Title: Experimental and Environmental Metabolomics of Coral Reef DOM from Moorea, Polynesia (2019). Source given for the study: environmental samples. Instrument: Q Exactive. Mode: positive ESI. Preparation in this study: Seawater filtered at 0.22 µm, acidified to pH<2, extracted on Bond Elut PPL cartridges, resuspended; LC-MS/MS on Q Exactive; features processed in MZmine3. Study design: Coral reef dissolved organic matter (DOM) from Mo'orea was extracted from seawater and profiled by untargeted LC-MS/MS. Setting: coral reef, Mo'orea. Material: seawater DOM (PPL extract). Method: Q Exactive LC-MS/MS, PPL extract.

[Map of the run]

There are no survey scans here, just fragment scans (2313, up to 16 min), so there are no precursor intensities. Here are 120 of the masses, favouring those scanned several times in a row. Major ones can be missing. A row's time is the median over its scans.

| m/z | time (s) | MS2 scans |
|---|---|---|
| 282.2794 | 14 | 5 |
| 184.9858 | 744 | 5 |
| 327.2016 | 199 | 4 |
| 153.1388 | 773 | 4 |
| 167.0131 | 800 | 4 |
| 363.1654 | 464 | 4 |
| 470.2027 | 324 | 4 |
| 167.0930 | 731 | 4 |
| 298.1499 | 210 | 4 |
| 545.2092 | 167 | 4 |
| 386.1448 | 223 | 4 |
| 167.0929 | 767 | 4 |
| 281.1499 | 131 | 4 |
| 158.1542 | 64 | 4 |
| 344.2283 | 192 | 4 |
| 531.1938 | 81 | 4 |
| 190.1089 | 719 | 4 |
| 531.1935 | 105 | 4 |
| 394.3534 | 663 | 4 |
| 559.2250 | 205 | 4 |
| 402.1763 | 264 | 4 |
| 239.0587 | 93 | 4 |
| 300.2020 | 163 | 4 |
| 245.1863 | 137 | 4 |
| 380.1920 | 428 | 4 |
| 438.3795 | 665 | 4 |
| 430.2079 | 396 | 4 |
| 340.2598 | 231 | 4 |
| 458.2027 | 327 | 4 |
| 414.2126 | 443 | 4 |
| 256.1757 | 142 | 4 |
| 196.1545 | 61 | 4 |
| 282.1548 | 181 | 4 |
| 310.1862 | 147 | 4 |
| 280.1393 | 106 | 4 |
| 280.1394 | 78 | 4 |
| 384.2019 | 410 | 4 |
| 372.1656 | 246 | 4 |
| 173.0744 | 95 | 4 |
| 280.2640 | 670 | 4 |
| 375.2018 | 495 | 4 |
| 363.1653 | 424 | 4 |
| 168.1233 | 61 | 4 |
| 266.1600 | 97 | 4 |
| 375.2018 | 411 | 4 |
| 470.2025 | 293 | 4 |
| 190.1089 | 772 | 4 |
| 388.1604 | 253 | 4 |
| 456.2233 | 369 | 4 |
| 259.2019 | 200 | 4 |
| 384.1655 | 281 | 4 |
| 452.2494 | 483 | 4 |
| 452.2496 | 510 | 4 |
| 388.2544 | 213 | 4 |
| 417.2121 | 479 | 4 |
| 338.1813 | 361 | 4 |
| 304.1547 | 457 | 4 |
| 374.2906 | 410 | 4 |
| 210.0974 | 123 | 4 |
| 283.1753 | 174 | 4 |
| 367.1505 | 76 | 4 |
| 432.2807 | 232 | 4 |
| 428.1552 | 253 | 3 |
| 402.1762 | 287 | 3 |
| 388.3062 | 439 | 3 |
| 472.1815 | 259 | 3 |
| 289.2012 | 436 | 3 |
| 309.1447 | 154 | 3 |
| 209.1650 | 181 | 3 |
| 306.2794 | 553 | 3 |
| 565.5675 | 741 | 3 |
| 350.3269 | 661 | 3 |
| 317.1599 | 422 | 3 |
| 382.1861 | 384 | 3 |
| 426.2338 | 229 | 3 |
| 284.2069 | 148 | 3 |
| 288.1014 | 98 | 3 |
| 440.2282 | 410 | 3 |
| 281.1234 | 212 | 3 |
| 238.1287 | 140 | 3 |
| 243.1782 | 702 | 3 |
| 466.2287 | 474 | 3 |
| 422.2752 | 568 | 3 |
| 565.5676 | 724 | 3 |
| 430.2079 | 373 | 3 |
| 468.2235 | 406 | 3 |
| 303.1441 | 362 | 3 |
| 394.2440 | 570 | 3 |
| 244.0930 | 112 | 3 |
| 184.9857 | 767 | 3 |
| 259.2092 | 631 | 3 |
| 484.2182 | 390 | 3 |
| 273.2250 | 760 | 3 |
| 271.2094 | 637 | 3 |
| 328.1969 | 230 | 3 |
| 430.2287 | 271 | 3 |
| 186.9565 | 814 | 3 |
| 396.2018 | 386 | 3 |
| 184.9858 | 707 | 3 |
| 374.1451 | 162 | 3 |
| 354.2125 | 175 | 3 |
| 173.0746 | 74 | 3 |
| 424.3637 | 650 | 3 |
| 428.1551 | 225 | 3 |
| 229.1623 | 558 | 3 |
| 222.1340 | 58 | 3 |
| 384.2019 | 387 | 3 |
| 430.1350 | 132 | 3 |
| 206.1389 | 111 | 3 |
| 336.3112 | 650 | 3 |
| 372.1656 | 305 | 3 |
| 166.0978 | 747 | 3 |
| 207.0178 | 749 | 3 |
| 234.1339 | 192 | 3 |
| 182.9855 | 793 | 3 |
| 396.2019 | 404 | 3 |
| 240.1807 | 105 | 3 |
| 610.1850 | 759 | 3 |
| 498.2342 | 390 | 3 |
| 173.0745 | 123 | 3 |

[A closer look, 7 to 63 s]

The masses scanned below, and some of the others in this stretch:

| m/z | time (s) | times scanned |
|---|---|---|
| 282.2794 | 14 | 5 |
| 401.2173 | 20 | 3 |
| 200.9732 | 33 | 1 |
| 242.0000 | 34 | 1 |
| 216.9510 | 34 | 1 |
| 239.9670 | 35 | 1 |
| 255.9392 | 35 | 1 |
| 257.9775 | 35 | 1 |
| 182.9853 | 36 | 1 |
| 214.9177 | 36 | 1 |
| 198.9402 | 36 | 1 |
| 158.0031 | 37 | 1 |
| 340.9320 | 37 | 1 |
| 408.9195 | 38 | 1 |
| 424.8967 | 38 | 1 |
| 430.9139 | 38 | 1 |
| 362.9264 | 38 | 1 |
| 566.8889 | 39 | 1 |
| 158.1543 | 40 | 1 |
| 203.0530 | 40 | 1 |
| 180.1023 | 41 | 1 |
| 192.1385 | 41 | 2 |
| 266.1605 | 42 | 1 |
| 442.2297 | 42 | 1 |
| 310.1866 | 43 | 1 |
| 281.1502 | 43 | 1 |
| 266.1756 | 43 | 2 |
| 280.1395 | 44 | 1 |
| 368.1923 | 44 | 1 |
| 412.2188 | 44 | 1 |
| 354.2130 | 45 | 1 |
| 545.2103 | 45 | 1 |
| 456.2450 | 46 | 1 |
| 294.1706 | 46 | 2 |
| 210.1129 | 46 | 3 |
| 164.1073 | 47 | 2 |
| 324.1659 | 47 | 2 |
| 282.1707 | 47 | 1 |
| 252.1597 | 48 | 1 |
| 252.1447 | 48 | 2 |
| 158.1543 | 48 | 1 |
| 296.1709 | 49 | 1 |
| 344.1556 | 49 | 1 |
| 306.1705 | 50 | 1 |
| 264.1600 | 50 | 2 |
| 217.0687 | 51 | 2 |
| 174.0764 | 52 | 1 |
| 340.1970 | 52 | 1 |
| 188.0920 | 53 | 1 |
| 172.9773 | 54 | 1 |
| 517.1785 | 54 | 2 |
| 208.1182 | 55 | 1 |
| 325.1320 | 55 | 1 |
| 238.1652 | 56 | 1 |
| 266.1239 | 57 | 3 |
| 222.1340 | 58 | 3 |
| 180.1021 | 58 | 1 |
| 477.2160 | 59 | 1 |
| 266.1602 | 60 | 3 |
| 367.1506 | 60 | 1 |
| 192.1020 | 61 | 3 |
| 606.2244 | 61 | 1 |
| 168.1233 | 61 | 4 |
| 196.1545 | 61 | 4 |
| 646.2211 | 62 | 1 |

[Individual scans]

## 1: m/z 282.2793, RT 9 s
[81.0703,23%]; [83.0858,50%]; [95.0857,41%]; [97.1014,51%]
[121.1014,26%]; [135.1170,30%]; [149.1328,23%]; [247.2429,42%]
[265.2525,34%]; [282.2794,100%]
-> Tentatively the lipid FA 18:1 amide (C18H35NO, [M+H]+).
Peak formulas, by exact mass: m/z 282.2794 C18H36NO+ precursor | m/z 265.2525 C18H33O+ loss of NH3 | m/z 247.2429 C18H31+ loss of H2O + NH3 | m/z 149.1328 C11H17+ | m/z 135.1170 C10H15+ | m/z 121.1014 C9H13+ | m/z 97.1014 C7H13+ | m/z 95.0857 C7H11+ | m/z 83.0858 C6H11+ | m/z 81.0703 C6H9+

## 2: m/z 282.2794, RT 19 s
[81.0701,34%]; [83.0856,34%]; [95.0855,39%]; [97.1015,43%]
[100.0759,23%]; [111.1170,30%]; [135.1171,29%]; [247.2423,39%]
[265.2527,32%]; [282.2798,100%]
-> Tentatively the lipid FA 18:1 amide (C18H35NO, [M+H]+).
Peak formulas, by exact mass: m/z 282.2798 C18H36NO+ precursor | m/z 265.2527 C18H33O+ loss of NH3 | m/z 247.2423 C18H31+ loss of H2O + NH3 | m/z 135.1171 C10H15+ | m/z 111.1170 C8H15+ | m/z 100.0759 C5H10NO+ | m/z 97.1015 C7H13+ | m/z 95.0855 C7H11+ | m/z 83.0856 C6H11+ | m/z 81.0701 C6H9+

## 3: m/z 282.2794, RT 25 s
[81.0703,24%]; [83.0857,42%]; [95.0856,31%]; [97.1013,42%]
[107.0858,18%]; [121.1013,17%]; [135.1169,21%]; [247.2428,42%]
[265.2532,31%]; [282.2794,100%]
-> Tentatively the lipid FA 18:1 amide (C18H35NO, [M+H]+).
Peak formulas, by exact mass: m/z 282.2794 C18H36NO+ precursor | m/z 265.2532 C18H33O+ loss of NH3 | m/z 247.2428 C18H31+ loss of H2O + NH3 | m/z 135.1169 C10H15+ | m/z 121.1013 C9H13+ | m/z 107.0858 C8H11+ | m/z 97.1013 C7H13+ | m/z 95.0856 C7H11+ | m/z 83.0857 C6H11+ | m/z 81.0703 C6H9+

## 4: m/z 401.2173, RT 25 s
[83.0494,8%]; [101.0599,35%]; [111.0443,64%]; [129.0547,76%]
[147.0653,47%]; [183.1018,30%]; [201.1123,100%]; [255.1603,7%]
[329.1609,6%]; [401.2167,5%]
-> Composition C20H33O8+; not identified further. Likely class: Carboxylic acids and derivatives.
Peak formulas, by exact mass: m/z 401.2167 C20H33O8+ precursor | m/z 329.1609 C16H25O7+ loss of C4H8O | m/z 255.1603 C14H23O4+ | m/z 201.1123 C10H17O4+ | m/z 183.1018 C10H15O3+ | m/z 147.0653 C6H11O4+ | m/z 129.0547 C6H9O3+ | m/z 111.0443 C6H7O2+ | m/z 101.0599 C5H9O2+ | m/z 83.0494 C5H7O+

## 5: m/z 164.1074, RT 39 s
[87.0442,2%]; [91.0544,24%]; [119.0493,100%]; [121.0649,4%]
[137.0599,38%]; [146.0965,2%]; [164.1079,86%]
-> Composition C10H14NO+; not identified further.
Peak formulas, by exact mass: m/z 164.1079 C10H14NO+ precursor | m/z 121.0649 C8H9O+ loss of C2H5N | m/z 119.0493 C8H7O+ loss of C2H7N | m/z 91.0544 C7H7+ loss of C3H7NO
Candidates for C10H15NO2 [M+H-H2O]+, with the chance of each: N,N-Dimethyldopamine, CN(C)CCc1ccc(O)c(O)c1, p=20% | something else, p=80%

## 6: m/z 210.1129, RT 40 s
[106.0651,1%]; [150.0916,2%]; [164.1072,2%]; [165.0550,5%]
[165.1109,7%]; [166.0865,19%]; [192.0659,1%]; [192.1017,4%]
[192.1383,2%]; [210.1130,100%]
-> C11H16NO3+; most likely C11H15NO3 as [M+H]+. No structure assigned.
Peak formulas, by exact mass: m/z 210.1130 C11H16NO3+ precursor | m/z 192.1017 C11H14NO2+ loss of H2O | m/z 166.0865 C9H12NO2+ loss of C2H4O | m/z 165.0550 C9H9O3+ loss of C2H7N | m/z 164.1072 C10H14NO+ loss of CH2O2 | m/z 150.0916 C9H12NO+ loss of C2H4O2 | m/z 106.0651 C7H8N+

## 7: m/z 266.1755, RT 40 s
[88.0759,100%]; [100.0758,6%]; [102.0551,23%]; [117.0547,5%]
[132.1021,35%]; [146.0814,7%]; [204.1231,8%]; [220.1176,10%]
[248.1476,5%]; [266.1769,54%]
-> Tentative composition C15H24NO3+.
Peak formulas, by exact mass: m/z 266.1769 C15H24NO3+ precursor | m/z 146.0814 C6H12NO3+ | m/z 132.1021 C6H14NO2+ | m/z 117.0547 C5H9O3+ | m/z 102.0551 C4H8NO2+ | m/z 100.0758 C5H10NO+ | m/z 88.0759 C4H10NO+

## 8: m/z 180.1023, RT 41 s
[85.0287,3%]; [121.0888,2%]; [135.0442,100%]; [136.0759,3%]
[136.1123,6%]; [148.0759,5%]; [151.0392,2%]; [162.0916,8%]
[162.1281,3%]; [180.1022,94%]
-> Composition C10H14NO2+; not identified further.
Peak formulas, by exact mass: m/z 180.1022 C10H14NO2+ precursor | m/z 162.0916 C10H12NO+ loss of H2O | m/z 148.0759 C9H10NO+ loss of CH4O | m/z 136.1123 C9H14N+ loss of CO2 | m/z 135.0442 C8H7O2+ loss of C2H7N

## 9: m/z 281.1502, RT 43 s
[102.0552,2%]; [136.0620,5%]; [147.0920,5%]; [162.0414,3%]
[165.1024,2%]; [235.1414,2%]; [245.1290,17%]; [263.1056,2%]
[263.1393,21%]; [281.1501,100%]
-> Composition C14H21N2O4+; not identified further.
Peak formulas, by exact mass: m/z 281.1501 C14H21N2O4+ precursor | m/z 263.1393 C14H19N2O3+ loss of H2O | m/z 245.1290 C14H17N2O2+ loss of 2 H2O | m/z 165.1024 C9H13N2O+ | m/z 147.0920 C9H11N2+ | m/z 102.0552 C4H8NO2+

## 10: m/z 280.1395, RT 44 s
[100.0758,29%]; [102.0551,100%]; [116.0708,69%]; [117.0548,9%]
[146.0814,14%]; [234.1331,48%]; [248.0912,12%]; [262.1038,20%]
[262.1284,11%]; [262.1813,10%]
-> Tentative composition C11H22NO7+.
Peak formulas, by exact mass: m/z 262.1284 C11H20NO6+ loss of H2O | m/z 234.1331 C10H20NO5+ loss of CH2O2 | m/z 146.0814 C6H12NO3+ | m/z 117.0548 C5H9O3+ | m/z 116.0708 C5H10NO2+ | m/z 102.0551 C4H8NO2+ | m/z 100.0758 C5H10NO+

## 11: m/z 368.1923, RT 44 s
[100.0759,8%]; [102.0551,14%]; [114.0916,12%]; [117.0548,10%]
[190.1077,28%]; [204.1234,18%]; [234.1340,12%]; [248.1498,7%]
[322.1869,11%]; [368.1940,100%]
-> Tentative composition C15H30NO9+.
Peak formulas, by exact mass: m/z 368.1940 C15H30NO9+ precursor | m/z 322.1869 C14H28NO7+ loss of CH2O2 | m/z 248.1498 C11H22NO5+ | m/z 234.1340 C10H20NO5+ | m/z 204.1234 C9H18NO4+ | m/z 190.1077 C8H16NO4+ | m/z 117.0548 C5H9O3+ | m/z 114.0916 C6H12NO+ | m/z 102.0551 C4H8NO2+ | m/z 100.0759 C5H10NO+

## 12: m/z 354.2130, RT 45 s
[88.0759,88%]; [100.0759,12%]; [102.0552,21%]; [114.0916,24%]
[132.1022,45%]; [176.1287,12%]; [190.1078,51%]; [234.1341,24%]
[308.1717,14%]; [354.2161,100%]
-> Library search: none. Tentative formulas, best first: C15H32NO8+ 0.62. If C15H32NO8+: assigned product ions: 308.1717 C13H26NO7+, 234.1341 C10H20NO5+, 190.1078 C8H16NO4+, 176.1287 C8H18NO3+. Neutral losses: C2H6O to 308.1717.

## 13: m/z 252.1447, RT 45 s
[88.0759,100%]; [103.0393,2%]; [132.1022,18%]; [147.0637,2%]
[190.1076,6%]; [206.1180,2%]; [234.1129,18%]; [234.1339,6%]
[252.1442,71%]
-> Tentative composition C10H22NO6+.
Peak formulas, by exact mass: m/z 252.1442 C10H22NO6+ precursor | m/z 234.1339 C10H20NO5+ loss of H2O | m/z 190.1076 C8H16NO4+ loss of C2H6O2 | m/z 132.1022 C6H14NO2+ | m/z 88.0759 C4H10NO+

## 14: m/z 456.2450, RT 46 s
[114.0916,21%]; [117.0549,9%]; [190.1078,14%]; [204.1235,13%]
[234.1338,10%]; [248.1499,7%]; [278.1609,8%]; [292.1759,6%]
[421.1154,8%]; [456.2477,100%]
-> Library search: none. Tentative formulas, best first: C19H38NO11+ 0.48. Low-mass fragments fit 117.0549 C5H9O3+, 114.0916 C6H12NO+.

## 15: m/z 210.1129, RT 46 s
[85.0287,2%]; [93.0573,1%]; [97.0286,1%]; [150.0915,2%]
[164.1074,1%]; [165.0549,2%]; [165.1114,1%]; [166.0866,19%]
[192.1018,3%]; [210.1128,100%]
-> C11H16NO3+; most likely C11H15NO3 as [M+H]+. No structure assigned.
Peak formulas, by exact mass: m/z 210.1128 C11H16NO3+ precursor | m/z 192.1018 C11H14NO2+ loss of H2O | m/z 166.0866 C9H12NO2+ loss of C2H4O | m/z 165.0549 C9H9O3+ loss of C2H7N | m/z 164.1074 C10H14NO+ loss of CH2O2 | m/z 150.0915 C9H12NO+ loss of C2H4O2 | m/z 97.0286 C5H5O2+ | m/z 85.0287 C4H5O2+

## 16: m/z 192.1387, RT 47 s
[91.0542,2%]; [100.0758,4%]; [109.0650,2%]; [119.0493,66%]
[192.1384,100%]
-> Composition C12H18NO+; not identified further. Likely class: Benzene and substituted derivatives.
Peak formulas, by exact mass: m/z 192.1384 C12H18NO+ precursor | m/z 119.0493 C8H7O+ loss of C4H11N | m/z 100.0758 C5H10NO+ loss of C7H8

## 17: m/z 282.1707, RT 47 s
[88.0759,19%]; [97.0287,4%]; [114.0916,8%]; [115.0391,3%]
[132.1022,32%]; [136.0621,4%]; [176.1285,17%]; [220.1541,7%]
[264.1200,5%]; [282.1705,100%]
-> Composition C15H24NO4+; not identified further.
Peak formulas, by exact mass: m/z 282.1705 C15H24NO4+ precursor | m/z 176.1285 C8H18NO3+ | m/z 132.1022 C6H14NO2+ | m/z 115.0391 C5H7O3+ | m/z 114.0916 C6H12NO+ | m/z 97.0287 C5H5O2+ | m/z 88.0759 C4H10NO+

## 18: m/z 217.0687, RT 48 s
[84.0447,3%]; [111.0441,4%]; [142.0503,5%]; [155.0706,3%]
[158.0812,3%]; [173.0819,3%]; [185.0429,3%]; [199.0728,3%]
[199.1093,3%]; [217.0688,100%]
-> Tentative composition C7H14NaO6+. This scan alone may not settle the call.

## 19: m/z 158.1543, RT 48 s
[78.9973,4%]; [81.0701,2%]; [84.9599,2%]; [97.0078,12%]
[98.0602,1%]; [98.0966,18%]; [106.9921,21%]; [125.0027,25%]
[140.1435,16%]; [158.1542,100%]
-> C9H20NO+; most likely C9H19NO as [M+H]+. No structure assigned.

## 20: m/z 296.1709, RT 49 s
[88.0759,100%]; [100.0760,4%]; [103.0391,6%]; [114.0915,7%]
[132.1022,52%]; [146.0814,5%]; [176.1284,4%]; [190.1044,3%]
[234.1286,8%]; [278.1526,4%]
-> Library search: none. Tentative formulas, best first: C12H26NO7+ 0.71. Low-mass fragments fit 146.0814 C6H12NO3+, 132.1022 C6H14NO2+, 114.0915 C6H12NO+, 103.0391 C4H7O3+, 88.0759 C4H10NO+.

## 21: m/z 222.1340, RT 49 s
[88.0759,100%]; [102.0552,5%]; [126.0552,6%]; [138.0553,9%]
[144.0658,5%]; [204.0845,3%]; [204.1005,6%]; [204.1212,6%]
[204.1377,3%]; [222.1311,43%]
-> Tentative composition C9H20NO5+.
Peak formulas, by exact mass: m/z 144.0658 C6H10NO3+ | m/z 138.0553 C7H8NO2+ | m/z 126.0552 C6H8NO2+ | m/z 102.0552 C4H8NO2+ | m/z 88.0759 C4H10NO+

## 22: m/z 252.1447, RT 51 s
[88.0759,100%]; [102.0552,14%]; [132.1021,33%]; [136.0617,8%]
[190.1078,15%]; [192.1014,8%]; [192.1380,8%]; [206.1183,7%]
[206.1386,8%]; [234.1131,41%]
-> Tentative composition C10H22NO6+.
Peak formulas, by exact mass: m/z 206.1386 C9H20NO4+ loss of CH2O2 | m/z 190.1078 C8H16NO4+ loss of C2H6O2 | m/z 132.1021 C6H14NO2+ | m/z 102.0552 C4H8NO2+ | m/z 88.0759 C4H10NO+

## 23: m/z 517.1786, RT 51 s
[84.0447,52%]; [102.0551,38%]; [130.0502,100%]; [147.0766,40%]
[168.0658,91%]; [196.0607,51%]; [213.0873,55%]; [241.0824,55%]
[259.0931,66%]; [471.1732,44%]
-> Tentative composition C20H29N4O12+. Likely class: Carboxylic acids and derivatives.
Peak formulas, by exact mass: m/z 471.1732 C19H27N4O10+ loss of CH2O2 | m/z 259.0931 C10H15N2O6+ | m/z 241.0824 C10H13N2O5+ | m/z 213.0873 C9H13N2O4+ | m/z 196.0607 C9H10NO4+ | m/z 168.0658 C8H10NO3+ | m/z 147.0766 C5H11N2O3+ | m/z 130.0502 C5H8NO3+ | m/z 102.0551 C4H8NO2+ | m/z 84.0447 C4H6NO+

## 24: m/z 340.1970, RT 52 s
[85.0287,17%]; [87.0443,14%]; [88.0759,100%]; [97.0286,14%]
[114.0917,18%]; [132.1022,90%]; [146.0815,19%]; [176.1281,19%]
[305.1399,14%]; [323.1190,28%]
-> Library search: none. Tentative formulas, best first: C14H30NO8+ 0.39. Low-mass fragments fit 146.0815 C6H12NO3+, 132.1022 C6H14NO2+, 114.0917 C6H12NO+, 97.0286 C5H5O2+, 88.0759 C4H10NO+, 87.0443 C4H7O2+, 85.0287 C4H5O2+.

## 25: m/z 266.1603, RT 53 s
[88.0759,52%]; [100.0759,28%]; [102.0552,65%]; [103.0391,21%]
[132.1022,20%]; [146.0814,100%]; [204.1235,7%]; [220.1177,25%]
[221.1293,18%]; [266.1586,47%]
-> C11H24NO6+; most likely C11H23NO6 as [M+H]+. No structure assigned. Likely class: Carboxylic acids and derivatives.
Peak formulas, by exact mass: m/z 266.1586 C11H24NO6+ precursor | m/z 220.1177 C9H18NO5+ loss of C2H6O | m/z 204.1235 C9H18NO4+ loss of C2H6O2 | m/z 146.0814 C6H12NO3+ | m/z 132.1022 C6H14NO2+ | m/z 103.0391 C4H7O3+ | m/z 102.0552 C4H8NO2+ | m/z 100.0759 C5H10NO+ | m/z 88.0759 C4H10NO+

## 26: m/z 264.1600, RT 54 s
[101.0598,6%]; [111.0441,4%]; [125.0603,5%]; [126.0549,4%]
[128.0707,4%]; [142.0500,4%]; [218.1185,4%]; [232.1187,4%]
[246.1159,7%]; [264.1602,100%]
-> Tentative composition C15H22NO3+.
Peak formulas, by exact mass: m/z 264.1602 C15H22NO3+ precursor | m/z 218.1185 C13H16NO2+ loss of C2H6O | m/z 142.0500 C6H8NO3+ | m/z 128.0707 C6H10NO2+ | m/z 126.0549 C6H8NO2+ | m/z 125.0603 C7H9O2+ | m/z 111.0441 C6H7O2+ | m/z 101.0598 C5H9O2+

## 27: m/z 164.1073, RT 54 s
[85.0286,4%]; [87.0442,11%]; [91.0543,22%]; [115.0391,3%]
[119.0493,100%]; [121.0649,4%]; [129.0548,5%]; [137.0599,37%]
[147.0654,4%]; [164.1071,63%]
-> Tentative composition C10H14NO+. This ion alone may not settle the call.
Peak formulas, by exact mass: m/z 164.1071 C10H14NO+ precursor | m/z 121.0649 C8H9O+ loss of C2H5N | m/z 119.0493 C8H7O+ loss of C2H7N | m/z 91.0543 C7H7+ loss of C3H7NO

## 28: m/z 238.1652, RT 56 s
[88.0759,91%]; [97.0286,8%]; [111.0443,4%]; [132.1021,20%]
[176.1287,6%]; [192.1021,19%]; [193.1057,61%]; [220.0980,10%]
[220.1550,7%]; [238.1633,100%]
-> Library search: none. Formula: undetermined. Low-mass fragments fit 132.1021 C6H14NO2+, 88.0759 C4H10NO+.

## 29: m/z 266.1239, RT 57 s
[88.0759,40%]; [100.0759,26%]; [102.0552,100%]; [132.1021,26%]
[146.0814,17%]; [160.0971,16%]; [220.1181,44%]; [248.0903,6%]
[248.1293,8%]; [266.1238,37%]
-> C10H20NO7+; most likely C10H19NO7 as [M+H]+. No structure assigned. Likely class: Carboxylic acids and derivatives.
Peak formulas, by exact mass: m/z 266.1238 C10H20NO7+ precursor | m/z 220.1181 C9H18NO5+ loss of CH2O2 | m/z 160.0971 C7H14NO3+ | m/z 146.0814 C6H12NO3+ | m/z 132.1021 C6H14NO2+ | m/z 102.0552 C4H8NO2+ | m/z 100.0759 C5H10NO+ | m/z 88.0759 C4H10NO+

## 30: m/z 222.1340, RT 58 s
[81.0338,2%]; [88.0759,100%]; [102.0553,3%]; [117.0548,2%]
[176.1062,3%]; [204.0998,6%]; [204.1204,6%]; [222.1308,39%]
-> Tentative composition C9H20NO5+.
Peak formulas, by exact mass: m/z 88.0759 C4H10NO+

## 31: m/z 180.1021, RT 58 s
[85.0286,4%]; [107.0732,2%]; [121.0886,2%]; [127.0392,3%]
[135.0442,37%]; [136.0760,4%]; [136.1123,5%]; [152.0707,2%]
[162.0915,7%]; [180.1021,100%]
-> C10H14NO2+; most likely C10H13NO2 as [M+H]+. No structure assigned.
Peak formulas, by exact mass: m/z 180.1021 C10H14NO2+ precursor | m/z 162.0915 C10H12NO+ loss of H2O | m/z 152.0707 C8H10NO2+ loss of C2H4 | m/z 136.1123 C9H14N+ loss of CO2 | m/z 136.0760 C8H10NO+ loss of C2H4O | m/z 135.0442 C8H7O2+ loss of C2H7N | m/z 85.0286 C4H5O2+ loss of C6H9N

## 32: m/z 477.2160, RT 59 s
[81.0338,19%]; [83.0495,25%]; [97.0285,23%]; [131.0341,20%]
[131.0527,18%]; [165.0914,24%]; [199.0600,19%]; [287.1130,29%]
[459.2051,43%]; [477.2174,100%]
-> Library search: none. Tentative formulas, best first: C22H37O9S+ 0.48. Neutral losses: H2O to 459.2051. Low-mass fragments fit 165.0914 C10H13O2+, 131.0341 C5H7O4+, 97.0285 C5H5O2+, 83.0495 C5H7O+, 81.0338 C5H5O+.

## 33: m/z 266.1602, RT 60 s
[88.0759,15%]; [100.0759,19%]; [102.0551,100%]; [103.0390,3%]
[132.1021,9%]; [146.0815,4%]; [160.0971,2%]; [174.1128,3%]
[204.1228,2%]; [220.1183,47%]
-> Composition C11H24NO6+; not identified further. Likely class: Carboxylic acids and derivatives.
Peak formulas, by exact mass: m/z 220.1183 C9H18NO5+ loss of C2H6O | m/z 132.1021 C6H14NO2+ | m/z 102.0551 C4H8NO2+ | m/z 100.0759 C5H10NO+ | m/z 88.0759 C4H10NO+

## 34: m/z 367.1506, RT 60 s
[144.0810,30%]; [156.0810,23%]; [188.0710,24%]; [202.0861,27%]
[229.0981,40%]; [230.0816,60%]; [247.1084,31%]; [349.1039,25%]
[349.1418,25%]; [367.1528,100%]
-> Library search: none. Tentative formulas, best first: C17H23N2O7+ 0.86. If right, neutral C17H22N2O7, [M+H]+. If C17H23N2O7+: assigned ions: 247.1084 C13H15N2O3+, 230.0816 C13H12NO3+, 229.0981 C13H13N2O2+, 202.0861 C12H12NO2+, 188.0710 C11H10NO2+, 156.0810 C11H10N+, 144.0810 C10H10N+.

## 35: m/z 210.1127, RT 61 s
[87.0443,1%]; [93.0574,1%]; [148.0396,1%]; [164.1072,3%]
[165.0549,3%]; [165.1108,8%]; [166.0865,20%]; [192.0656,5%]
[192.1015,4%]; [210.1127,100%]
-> C11H16NO3+; most likely C11H15NO3 as [M+H]+. No structure assigned.
Peak formulas, by exact mass: m/z 210.1127 C11H16NO3+ precursor | m/z 192.1015 C11H14NO2+ loss of H2O | m/z 166.0865 C9H12NO2+ loss of C2H4O | m/z 165.0549 C9H9O3+ loss of C2H7N | m/z 164.1072 C10H14NO+ loss of CH2O2 | m/z 148.0396 C8H6NO2+ | m/z 87.0443 C4H7O2+

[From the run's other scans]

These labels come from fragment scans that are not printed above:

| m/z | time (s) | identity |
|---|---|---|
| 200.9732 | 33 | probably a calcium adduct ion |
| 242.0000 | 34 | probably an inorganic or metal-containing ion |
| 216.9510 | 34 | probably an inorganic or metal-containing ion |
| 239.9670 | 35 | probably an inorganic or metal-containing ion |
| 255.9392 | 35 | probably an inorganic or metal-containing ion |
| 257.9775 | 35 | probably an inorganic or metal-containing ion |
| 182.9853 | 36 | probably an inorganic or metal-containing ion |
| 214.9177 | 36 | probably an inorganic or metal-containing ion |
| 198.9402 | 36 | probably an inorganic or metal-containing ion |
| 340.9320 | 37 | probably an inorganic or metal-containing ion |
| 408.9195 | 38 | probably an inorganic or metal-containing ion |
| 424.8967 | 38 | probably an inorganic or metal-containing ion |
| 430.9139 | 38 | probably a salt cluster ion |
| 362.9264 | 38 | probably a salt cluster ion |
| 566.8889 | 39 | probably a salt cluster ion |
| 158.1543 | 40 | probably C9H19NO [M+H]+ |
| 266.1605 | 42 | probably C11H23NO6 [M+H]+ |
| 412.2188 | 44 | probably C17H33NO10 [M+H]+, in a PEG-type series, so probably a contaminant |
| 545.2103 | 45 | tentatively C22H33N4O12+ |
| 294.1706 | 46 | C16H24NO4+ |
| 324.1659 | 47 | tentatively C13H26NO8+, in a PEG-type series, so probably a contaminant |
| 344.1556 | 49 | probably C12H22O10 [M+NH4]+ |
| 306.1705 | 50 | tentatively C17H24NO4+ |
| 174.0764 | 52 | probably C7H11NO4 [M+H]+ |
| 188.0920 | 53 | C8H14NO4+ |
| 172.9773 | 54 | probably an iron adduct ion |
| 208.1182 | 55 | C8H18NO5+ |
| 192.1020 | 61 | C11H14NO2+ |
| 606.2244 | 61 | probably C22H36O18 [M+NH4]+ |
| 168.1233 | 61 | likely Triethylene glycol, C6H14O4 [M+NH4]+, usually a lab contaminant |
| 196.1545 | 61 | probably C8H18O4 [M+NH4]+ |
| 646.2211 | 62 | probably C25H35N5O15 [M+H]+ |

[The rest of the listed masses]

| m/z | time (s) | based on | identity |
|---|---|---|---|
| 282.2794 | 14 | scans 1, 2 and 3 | tentatively FA 18:1 amide, C18H35NO [M+H]+, usually a lab contaminant |
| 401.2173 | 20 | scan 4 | C20H33O8+ |
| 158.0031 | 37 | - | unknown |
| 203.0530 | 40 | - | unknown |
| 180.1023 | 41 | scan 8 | C10H14NO2+ |
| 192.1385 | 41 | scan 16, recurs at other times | C12H18NO+ (perhaps background, or a peak's tail) |
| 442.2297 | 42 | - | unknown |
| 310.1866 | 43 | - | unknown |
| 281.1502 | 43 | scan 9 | C14H21N2O4+ |
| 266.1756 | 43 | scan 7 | tentatively C15H24NO3+ |
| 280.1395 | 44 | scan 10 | tentatively C11H22NO7+, in a PEG-type series, so probably a contaminant |
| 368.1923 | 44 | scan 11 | tentatively C15H30NO9+, in a PEG-type series, so probably a contaminant |
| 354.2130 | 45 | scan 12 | unknown |
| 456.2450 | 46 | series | likely a PEG-type polymer or detergent, in a series 44.026 Da apart in neutral mass |
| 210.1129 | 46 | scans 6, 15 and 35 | probably C11H15NO3 [M+H]+ |
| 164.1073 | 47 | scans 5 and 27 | C10H14NO+ |
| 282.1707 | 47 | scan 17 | C15H24NO4+ |
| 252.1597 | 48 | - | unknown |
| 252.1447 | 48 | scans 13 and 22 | tentatively C10H22NO6+ |
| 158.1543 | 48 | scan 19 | probably C9H19NO [M+H]+ |
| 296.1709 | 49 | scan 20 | unknown |
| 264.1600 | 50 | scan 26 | tentatively C15H22NO3+ |
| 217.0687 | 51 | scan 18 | tentatively C7H14NaO6+ |
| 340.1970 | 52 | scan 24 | unknown |
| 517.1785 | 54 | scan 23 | tentatively C20H29N4O12+ |
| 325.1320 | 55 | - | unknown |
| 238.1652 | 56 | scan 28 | unknown |
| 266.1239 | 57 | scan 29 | probably C10H19NO7 [M+H]+ |
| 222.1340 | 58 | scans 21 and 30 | tentatively C9H20NO5+ |
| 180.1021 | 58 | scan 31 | probably C10H13NO2 [M+H]+ |
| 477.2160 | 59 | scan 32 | unknown |
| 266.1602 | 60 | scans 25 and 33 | probably C11H23NO6 [M+H]+ |
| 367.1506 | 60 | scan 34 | unknown |